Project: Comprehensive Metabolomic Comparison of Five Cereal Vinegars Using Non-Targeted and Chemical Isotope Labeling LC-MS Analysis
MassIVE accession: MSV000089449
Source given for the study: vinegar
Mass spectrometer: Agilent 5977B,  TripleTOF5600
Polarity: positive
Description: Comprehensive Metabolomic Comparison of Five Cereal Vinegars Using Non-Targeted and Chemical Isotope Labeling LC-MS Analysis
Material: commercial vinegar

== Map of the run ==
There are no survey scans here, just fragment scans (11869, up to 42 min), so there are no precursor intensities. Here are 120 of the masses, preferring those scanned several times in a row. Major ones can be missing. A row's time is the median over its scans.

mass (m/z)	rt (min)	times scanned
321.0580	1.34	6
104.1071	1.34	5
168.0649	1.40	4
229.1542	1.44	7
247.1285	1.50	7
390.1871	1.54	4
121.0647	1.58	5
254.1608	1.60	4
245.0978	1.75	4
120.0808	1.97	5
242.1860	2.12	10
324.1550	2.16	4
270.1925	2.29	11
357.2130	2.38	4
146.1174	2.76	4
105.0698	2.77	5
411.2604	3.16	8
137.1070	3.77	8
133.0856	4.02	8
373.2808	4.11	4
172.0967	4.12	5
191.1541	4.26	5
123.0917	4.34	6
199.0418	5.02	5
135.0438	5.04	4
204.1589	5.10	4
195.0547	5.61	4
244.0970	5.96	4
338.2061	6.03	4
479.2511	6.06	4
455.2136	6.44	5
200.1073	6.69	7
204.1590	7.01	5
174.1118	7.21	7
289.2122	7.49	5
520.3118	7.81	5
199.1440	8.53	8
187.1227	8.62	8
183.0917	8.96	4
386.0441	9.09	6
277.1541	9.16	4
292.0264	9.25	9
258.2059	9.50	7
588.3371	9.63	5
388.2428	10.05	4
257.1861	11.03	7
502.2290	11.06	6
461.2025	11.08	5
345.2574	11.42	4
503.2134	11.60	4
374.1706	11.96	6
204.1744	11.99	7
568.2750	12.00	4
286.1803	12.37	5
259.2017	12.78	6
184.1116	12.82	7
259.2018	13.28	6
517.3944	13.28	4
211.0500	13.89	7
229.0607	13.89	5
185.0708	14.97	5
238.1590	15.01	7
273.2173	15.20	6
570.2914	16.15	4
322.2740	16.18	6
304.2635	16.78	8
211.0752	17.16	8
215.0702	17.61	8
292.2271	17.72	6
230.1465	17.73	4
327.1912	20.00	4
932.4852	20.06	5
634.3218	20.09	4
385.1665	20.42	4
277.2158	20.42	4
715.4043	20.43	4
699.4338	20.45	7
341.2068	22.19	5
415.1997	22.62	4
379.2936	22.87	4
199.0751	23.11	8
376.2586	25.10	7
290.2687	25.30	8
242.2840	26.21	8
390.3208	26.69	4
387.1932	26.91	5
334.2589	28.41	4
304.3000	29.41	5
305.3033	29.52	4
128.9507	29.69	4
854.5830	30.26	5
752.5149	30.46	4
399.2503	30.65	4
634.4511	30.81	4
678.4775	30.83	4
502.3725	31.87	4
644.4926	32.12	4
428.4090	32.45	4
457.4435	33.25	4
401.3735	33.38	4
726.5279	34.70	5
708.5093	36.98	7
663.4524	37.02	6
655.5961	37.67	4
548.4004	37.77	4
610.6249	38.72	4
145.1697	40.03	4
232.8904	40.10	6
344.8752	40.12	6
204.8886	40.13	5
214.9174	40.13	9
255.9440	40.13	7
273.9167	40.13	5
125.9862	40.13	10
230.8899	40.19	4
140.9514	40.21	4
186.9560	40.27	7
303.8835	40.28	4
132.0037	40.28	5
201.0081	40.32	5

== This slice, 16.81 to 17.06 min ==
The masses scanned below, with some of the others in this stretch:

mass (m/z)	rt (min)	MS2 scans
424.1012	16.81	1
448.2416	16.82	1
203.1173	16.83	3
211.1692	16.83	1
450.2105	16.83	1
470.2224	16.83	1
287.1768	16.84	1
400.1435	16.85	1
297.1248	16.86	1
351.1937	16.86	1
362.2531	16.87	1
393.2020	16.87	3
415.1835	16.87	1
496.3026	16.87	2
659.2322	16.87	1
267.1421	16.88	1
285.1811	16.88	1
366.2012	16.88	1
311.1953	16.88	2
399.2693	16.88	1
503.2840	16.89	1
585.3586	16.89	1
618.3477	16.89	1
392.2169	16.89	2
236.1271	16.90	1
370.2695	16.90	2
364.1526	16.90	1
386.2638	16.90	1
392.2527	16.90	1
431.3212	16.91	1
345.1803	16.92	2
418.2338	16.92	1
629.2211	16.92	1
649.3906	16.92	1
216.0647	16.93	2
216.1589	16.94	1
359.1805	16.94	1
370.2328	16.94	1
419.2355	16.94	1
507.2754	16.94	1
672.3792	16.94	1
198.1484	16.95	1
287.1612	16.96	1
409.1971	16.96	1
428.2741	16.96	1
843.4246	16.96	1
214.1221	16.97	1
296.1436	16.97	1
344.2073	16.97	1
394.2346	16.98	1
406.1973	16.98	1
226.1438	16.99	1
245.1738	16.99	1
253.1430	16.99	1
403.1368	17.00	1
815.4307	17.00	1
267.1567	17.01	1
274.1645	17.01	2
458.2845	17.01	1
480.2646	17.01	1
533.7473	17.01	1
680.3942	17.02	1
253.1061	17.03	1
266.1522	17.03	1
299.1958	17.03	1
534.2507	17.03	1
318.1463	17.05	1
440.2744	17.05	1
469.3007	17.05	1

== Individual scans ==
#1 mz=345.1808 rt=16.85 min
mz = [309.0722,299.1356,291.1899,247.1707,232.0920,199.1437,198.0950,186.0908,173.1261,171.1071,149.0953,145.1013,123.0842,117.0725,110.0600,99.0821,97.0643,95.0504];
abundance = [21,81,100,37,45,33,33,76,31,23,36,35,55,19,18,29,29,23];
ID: Ion formula probably C19H25N2O4+.

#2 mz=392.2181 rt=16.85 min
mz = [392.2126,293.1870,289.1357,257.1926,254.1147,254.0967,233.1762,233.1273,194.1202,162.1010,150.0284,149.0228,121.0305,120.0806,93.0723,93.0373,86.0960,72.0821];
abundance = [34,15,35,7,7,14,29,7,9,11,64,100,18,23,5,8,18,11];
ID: Small ions: 120.0806 C8H10N+, 86.0960 C5H12N+, 72.0821 C4H10N+.

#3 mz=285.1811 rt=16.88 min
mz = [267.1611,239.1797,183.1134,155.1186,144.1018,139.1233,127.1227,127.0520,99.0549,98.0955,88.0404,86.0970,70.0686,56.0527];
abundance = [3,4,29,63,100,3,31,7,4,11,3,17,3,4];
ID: Ion C14H25N2O4+, likely [M+H]+ of C14H24N2O4; structure open. Likely class: Carboxylic acids and derivatives.
Annotated peaks:
  86.0970 C5H12N+
  98.0955 C6H12N+
  99.0549 C4H7N2O+
  127.1227 C7H15N2+
  144.1018 C7H14NO2+
  155.1186 C8H15N2O+
  183.1134 C9H15N2O2+

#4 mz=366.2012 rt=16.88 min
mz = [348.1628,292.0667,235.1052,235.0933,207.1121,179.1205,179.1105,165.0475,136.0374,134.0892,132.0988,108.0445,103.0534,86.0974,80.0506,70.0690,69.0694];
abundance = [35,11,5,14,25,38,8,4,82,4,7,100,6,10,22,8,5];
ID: Small ions: 86.0974 C5H12N+, 80.0506 C5H6N+, 69.0694 C5H9+.

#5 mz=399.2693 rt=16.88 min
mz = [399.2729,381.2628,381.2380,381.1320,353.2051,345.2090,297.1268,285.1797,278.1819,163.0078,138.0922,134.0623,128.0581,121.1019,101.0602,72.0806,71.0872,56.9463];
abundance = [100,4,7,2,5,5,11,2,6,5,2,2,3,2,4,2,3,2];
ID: Small ions: 138.0922 C8H12NO+, 121.1019 C9H13+, 72.0806 C4H10N+.

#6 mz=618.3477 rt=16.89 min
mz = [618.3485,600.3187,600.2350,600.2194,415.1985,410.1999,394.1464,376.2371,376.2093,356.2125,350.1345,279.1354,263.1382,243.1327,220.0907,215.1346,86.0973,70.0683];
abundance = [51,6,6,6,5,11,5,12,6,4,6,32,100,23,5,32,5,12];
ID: Ion formula probably C31H48N5O8+.
Annotated peaks:
  86.0973 C5H12N+
  263.1382 C14H19N2O3+
  279.1354 C14H19N2O4+
  350.1345 C16H20N3O6+
  356.2125 C12H30N5O7+
  415.1985 C21H27N4O5+
  618.3485 precursor
Chance of each structure for C31H47N5O8 [M+H]+:
  CC(C)CC(NC(=O)C(N)CCC(=O)O)C(=O)NC(CC(C)C)C(=O)N1CCCC1C(=O)NC(Cc1ccccc1)C(=O)O (in silico) (0.10)
  CCC(C)C(NC(=O)C(N)CCC(=O)O)C(=O)NC(CC(C)C)C(=O)N1CCCC1C(=O)NC(Cc1ccccc1)C(=O)O (in silico) (0.04)
  something else (0.86)

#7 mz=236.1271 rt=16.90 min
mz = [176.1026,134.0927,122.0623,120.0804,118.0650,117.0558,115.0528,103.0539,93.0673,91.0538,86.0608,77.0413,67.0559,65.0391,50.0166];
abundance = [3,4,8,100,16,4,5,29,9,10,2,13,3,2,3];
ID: Ion C13H18NO3+, likely [M+H]+ of C13H17NO3; structure open. Likely class: Carboxylic acids and derivatives.
Annotated peaks:
  91.0538 C7H7+
  103.0539 C8H7+
  117.0558 C5H9O3+
  118.0650 C8H8N+
  120.0804 C8H10N+
Chance of each structure for C13H17NO3 [M+H]+:
  2-(2-methylpropanoylamino)-3-phenylpropanoic acid, CC(C)C(=O)NC(Cc1ccccc1)C(=O)O (0.47)
  Phe-C4:0, CCCC(=O)NC(Cc1ccccc1)C(=O)O (0.03)
  something else (0.50)

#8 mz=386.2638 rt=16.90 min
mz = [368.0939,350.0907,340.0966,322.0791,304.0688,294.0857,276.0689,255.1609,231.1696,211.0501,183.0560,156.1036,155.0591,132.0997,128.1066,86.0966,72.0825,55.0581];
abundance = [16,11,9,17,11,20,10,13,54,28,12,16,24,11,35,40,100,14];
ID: Ion C19H36N3O5+, likely [M+H]+ of C19H35N3O5; structure open.

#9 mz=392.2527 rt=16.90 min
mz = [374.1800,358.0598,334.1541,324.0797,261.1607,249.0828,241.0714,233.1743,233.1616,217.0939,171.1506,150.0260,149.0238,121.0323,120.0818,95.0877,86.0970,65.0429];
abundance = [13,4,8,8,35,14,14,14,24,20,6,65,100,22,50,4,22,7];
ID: Small ions: 171.1506 C9H19N2O+, 120.0818 C8H10N+, 86.0970 C5H12N+.

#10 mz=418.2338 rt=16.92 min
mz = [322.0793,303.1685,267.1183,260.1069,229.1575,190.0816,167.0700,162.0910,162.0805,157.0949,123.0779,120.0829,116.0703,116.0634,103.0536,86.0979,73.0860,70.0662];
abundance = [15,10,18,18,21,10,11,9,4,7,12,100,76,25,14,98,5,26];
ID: Small ions: 116.0703 C5H10NO2+, 70.0662 C4H8N+.

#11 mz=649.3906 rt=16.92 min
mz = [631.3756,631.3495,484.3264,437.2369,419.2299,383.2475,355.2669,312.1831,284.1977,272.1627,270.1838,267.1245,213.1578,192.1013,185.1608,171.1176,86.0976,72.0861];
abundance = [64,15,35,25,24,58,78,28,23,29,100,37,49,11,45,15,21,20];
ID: Small ions: 171.1176 C13H15+, 86.0976 C5H12N+.

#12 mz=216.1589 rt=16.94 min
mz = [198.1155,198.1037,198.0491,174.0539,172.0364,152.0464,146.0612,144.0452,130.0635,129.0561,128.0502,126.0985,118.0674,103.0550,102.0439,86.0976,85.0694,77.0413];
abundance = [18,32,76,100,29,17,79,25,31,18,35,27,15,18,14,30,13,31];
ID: Ion C11H22NO3+, likely [M+H]+ of C11H21NO3; structure open. Some main peaks are unassigned, so the spectrum may be mixed.

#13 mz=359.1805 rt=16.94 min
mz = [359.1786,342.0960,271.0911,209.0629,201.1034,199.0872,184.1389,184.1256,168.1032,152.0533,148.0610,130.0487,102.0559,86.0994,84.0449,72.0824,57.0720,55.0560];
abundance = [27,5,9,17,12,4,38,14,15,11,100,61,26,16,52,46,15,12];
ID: Ion C16H27N2O7+, likely [M+H]+ of C16H26N2O7; structure open. Likely class: Carboxylic acids and derivatives.
Annotated peaks:
  84.0449 C4H6NO+
  102.0559 C4H8NO2+
  130.0487 C5H8NO3+
  148.0610 C5H10NO4+
  168.1032 C9H14NO2+
  271.0911 C11H15N2O6+ loss of C5H12O
  359.1786 precursor

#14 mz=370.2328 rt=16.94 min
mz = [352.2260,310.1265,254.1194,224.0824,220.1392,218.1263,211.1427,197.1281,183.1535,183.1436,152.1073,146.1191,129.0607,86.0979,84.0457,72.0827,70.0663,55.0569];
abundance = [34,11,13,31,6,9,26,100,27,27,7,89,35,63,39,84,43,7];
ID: Small ions: 84.0457 C4H6NO+, 70.0663 C4H8N+.

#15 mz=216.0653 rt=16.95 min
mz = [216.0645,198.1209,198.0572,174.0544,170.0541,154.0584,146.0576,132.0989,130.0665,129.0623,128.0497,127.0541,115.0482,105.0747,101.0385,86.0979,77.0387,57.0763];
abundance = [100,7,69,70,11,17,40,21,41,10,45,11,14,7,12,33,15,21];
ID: Ion C12H10NO3+, likely [M+H]+ of C12H9NO3; structure open.

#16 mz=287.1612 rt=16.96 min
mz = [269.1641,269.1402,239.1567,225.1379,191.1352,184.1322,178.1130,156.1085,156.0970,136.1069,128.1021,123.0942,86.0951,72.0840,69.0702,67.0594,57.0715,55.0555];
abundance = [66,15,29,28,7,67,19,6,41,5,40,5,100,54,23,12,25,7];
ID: Small ions: 69.0702 C5H9+, 55.0555 C4H7+.

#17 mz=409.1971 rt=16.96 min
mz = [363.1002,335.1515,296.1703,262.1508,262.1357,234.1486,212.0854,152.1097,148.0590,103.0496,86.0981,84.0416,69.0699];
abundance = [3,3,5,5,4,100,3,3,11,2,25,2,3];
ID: Not annotated.

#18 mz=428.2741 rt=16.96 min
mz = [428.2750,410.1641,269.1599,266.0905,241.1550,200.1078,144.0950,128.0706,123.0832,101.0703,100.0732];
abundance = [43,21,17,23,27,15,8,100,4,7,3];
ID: Small ions: 101.0703 C4H9N2O+. Formula candidates: C21H38N3O6+ 0.09.

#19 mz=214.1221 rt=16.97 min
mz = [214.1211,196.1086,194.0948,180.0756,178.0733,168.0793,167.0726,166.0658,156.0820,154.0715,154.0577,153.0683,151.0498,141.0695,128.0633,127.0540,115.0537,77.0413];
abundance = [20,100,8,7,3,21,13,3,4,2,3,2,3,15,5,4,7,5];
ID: Ion formula probably C14H16NO+. This spectrum alone may not be enough to confirm it.

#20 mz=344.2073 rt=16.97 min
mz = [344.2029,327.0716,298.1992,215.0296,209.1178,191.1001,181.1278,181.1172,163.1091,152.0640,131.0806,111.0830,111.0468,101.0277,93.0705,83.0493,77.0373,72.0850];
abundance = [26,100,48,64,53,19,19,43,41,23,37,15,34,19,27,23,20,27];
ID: Small ions: 131.0806 C5H11N2O2+, 93.0705 C7H9+.

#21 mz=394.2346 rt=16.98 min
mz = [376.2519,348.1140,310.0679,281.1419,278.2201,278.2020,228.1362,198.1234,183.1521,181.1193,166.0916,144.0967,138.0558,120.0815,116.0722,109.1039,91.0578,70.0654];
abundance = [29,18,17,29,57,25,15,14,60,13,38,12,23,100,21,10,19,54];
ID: Small ions: 138.0558 C7H8NO2+, 120.0815 C8H10N+, 70.0654 C4H8N+.

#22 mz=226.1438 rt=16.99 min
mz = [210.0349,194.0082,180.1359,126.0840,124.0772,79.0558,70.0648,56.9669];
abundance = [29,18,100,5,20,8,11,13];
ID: Ion formula probably C12H20NO3+.

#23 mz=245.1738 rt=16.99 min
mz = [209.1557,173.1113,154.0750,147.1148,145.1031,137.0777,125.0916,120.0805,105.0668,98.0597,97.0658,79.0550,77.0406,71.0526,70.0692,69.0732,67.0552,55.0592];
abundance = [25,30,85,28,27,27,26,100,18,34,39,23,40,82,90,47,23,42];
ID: Small ions: 120.0805 C8H10N+, 97.0658 C6H9O+, 67.0552 C5H7+.

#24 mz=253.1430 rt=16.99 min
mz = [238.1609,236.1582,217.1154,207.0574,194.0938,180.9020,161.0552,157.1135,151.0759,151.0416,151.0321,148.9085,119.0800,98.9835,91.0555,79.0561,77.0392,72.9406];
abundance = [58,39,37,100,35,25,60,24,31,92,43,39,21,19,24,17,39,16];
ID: Small ions: 91.0555 C7H7+, 77.0392 C6H5+.

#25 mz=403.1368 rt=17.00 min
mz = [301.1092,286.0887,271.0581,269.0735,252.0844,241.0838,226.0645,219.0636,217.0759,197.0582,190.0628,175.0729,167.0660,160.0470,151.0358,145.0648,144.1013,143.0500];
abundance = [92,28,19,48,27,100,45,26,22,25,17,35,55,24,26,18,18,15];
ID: Precursor loses C6H10O5 to 241.0838.

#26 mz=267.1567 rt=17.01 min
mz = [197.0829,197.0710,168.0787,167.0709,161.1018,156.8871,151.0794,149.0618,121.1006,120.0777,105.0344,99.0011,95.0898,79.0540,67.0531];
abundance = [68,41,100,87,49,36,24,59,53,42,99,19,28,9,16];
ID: Precursor loses C6H10O4 to 121.1006. Small ions: 79.0540 C6H7+. Formula candidates: C15H23O4+ 0.12.

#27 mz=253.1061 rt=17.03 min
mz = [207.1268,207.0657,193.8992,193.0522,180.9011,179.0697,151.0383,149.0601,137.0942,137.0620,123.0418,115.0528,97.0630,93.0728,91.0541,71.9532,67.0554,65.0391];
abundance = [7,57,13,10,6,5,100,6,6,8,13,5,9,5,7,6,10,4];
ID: Ion formula probably C13H17O5+.
Annotated peaks:
  67.0554 C5H7+
  91.0541 C7H7+
  149.0601 C9H9O2+
  151.0383 C8H7O3+
  179.0697 C10H11O3+ loss of C3H6O2
  207.0657 C11H11O4+ loss of C2H6O
Chance of each structure for C13H16O5 [M+H]+:
  ethyl 5-ethoxy-2-formyl-3-hydroxy-4-methylbenzoate, CCOC(=O)c1cc(OCC)c(C)c(O)c1C=O (0.11)
  diethyl (2Z)-2-(furan-2-ylmethylidene)butanedioate, CCOC(=O)CC(=Cc1ccco1)C(=O)OCC (0.05)
  something else (0.84)

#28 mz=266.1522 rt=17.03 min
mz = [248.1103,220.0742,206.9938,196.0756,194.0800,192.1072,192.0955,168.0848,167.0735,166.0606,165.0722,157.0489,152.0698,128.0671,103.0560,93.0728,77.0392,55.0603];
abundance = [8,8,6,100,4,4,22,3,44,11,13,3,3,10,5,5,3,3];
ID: Formula candidates: C18H20NO+ 0.71. If right, neutral C18H19NO, [M+H]+.

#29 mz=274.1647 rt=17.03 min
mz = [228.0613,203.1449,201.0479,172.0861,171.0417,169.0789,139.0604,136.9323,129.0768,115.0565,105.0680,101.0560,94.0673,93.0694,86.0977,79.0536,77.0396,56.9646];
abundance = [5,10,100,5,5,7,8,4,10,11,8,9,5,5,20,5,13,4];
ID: Small ions: 86.0977 C5H12N+, 77.0396 C6H5+.

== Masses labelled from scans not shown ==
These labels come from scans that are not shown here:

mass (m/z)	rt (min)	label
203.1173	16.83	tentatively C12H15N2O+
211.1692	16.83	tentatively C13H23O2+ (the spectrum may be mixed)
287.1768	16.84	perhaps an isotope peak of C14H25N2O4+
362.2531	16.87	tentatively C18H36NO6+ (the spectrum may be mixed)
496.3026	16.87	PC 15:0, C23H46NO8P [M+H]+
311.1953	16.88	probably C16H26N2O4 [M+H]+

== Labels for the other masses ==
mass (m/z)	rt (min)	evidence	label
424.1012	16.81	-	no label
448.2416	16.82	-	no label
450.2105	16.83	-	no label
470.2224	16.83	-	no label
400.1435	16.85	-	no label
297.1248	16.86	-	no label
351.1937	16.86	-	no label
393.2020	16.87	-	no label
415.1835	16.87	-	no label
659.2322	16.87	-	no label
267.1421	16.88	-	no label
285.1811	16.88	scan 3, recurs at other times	probably C14H24N2O4 [M+H]+ (perhaps background, or a peak's tail)
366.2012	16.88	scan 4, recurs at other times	no label (perhaps background, or a peak's tail)
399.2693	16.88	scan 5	no label
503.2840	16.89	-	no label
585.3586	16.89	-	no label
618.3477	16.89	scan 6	tentatively C31H48N5O8+
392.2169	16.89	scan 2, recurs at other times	no label (perhaps background, or a peak's tail)
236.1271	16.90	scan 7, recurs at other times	probably C13H17NO3 [M+H]+ (perhaps background, or a peak's tail)
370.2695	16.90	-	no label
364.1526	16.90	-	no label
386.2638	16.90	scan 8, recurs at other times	probably C19H35N3O5 [M+H]+ (perhaps background, or a peak's tail)
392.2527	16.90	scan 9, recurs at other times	no label (perhaps background, or a peak's tail)
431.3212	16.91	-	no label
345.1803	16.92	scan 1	tentatively C19H25N2O4+
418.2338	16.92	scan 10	no label
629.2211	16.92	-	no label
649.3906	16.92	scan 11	no label
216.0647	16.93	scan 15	probably C12H9NO3 [M+H]+
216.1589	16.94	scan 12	probably C11H21NO3 [M+H]+ (the spectrum may be mixed)
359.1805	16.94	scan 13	probably C16H26N2O7 [M+H]+
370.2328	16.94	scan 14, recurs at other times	no label (perhaps background, or a peak's tail)
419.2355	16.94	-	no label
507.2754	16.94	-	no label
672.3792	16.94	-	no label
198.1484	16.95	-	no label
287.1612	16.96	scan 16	no label
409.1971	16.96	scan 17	no label
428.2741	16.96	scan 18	no label
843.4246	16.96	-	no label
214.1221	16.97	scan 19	tentatively C14H16NO+
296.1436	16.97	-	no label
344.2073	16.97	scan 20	no label
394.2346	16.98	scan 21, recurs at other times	no label (perhaps background, or a peak's tail)
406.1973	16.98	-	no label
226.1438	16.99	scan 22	tentatively C12H20NO3+
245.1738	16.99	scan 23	no label
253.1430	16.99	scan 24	no label
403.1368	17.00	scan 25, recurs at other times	no label (perhaps background, or a peak's tail)
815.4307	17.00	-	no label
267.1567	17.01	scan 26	no label
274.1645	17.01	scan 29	no label
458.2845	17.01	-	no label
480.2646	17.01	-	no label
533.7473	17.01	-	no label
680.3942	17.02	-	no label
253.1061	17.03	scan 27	tentatively C13H17O5+
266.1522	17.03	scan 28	no label
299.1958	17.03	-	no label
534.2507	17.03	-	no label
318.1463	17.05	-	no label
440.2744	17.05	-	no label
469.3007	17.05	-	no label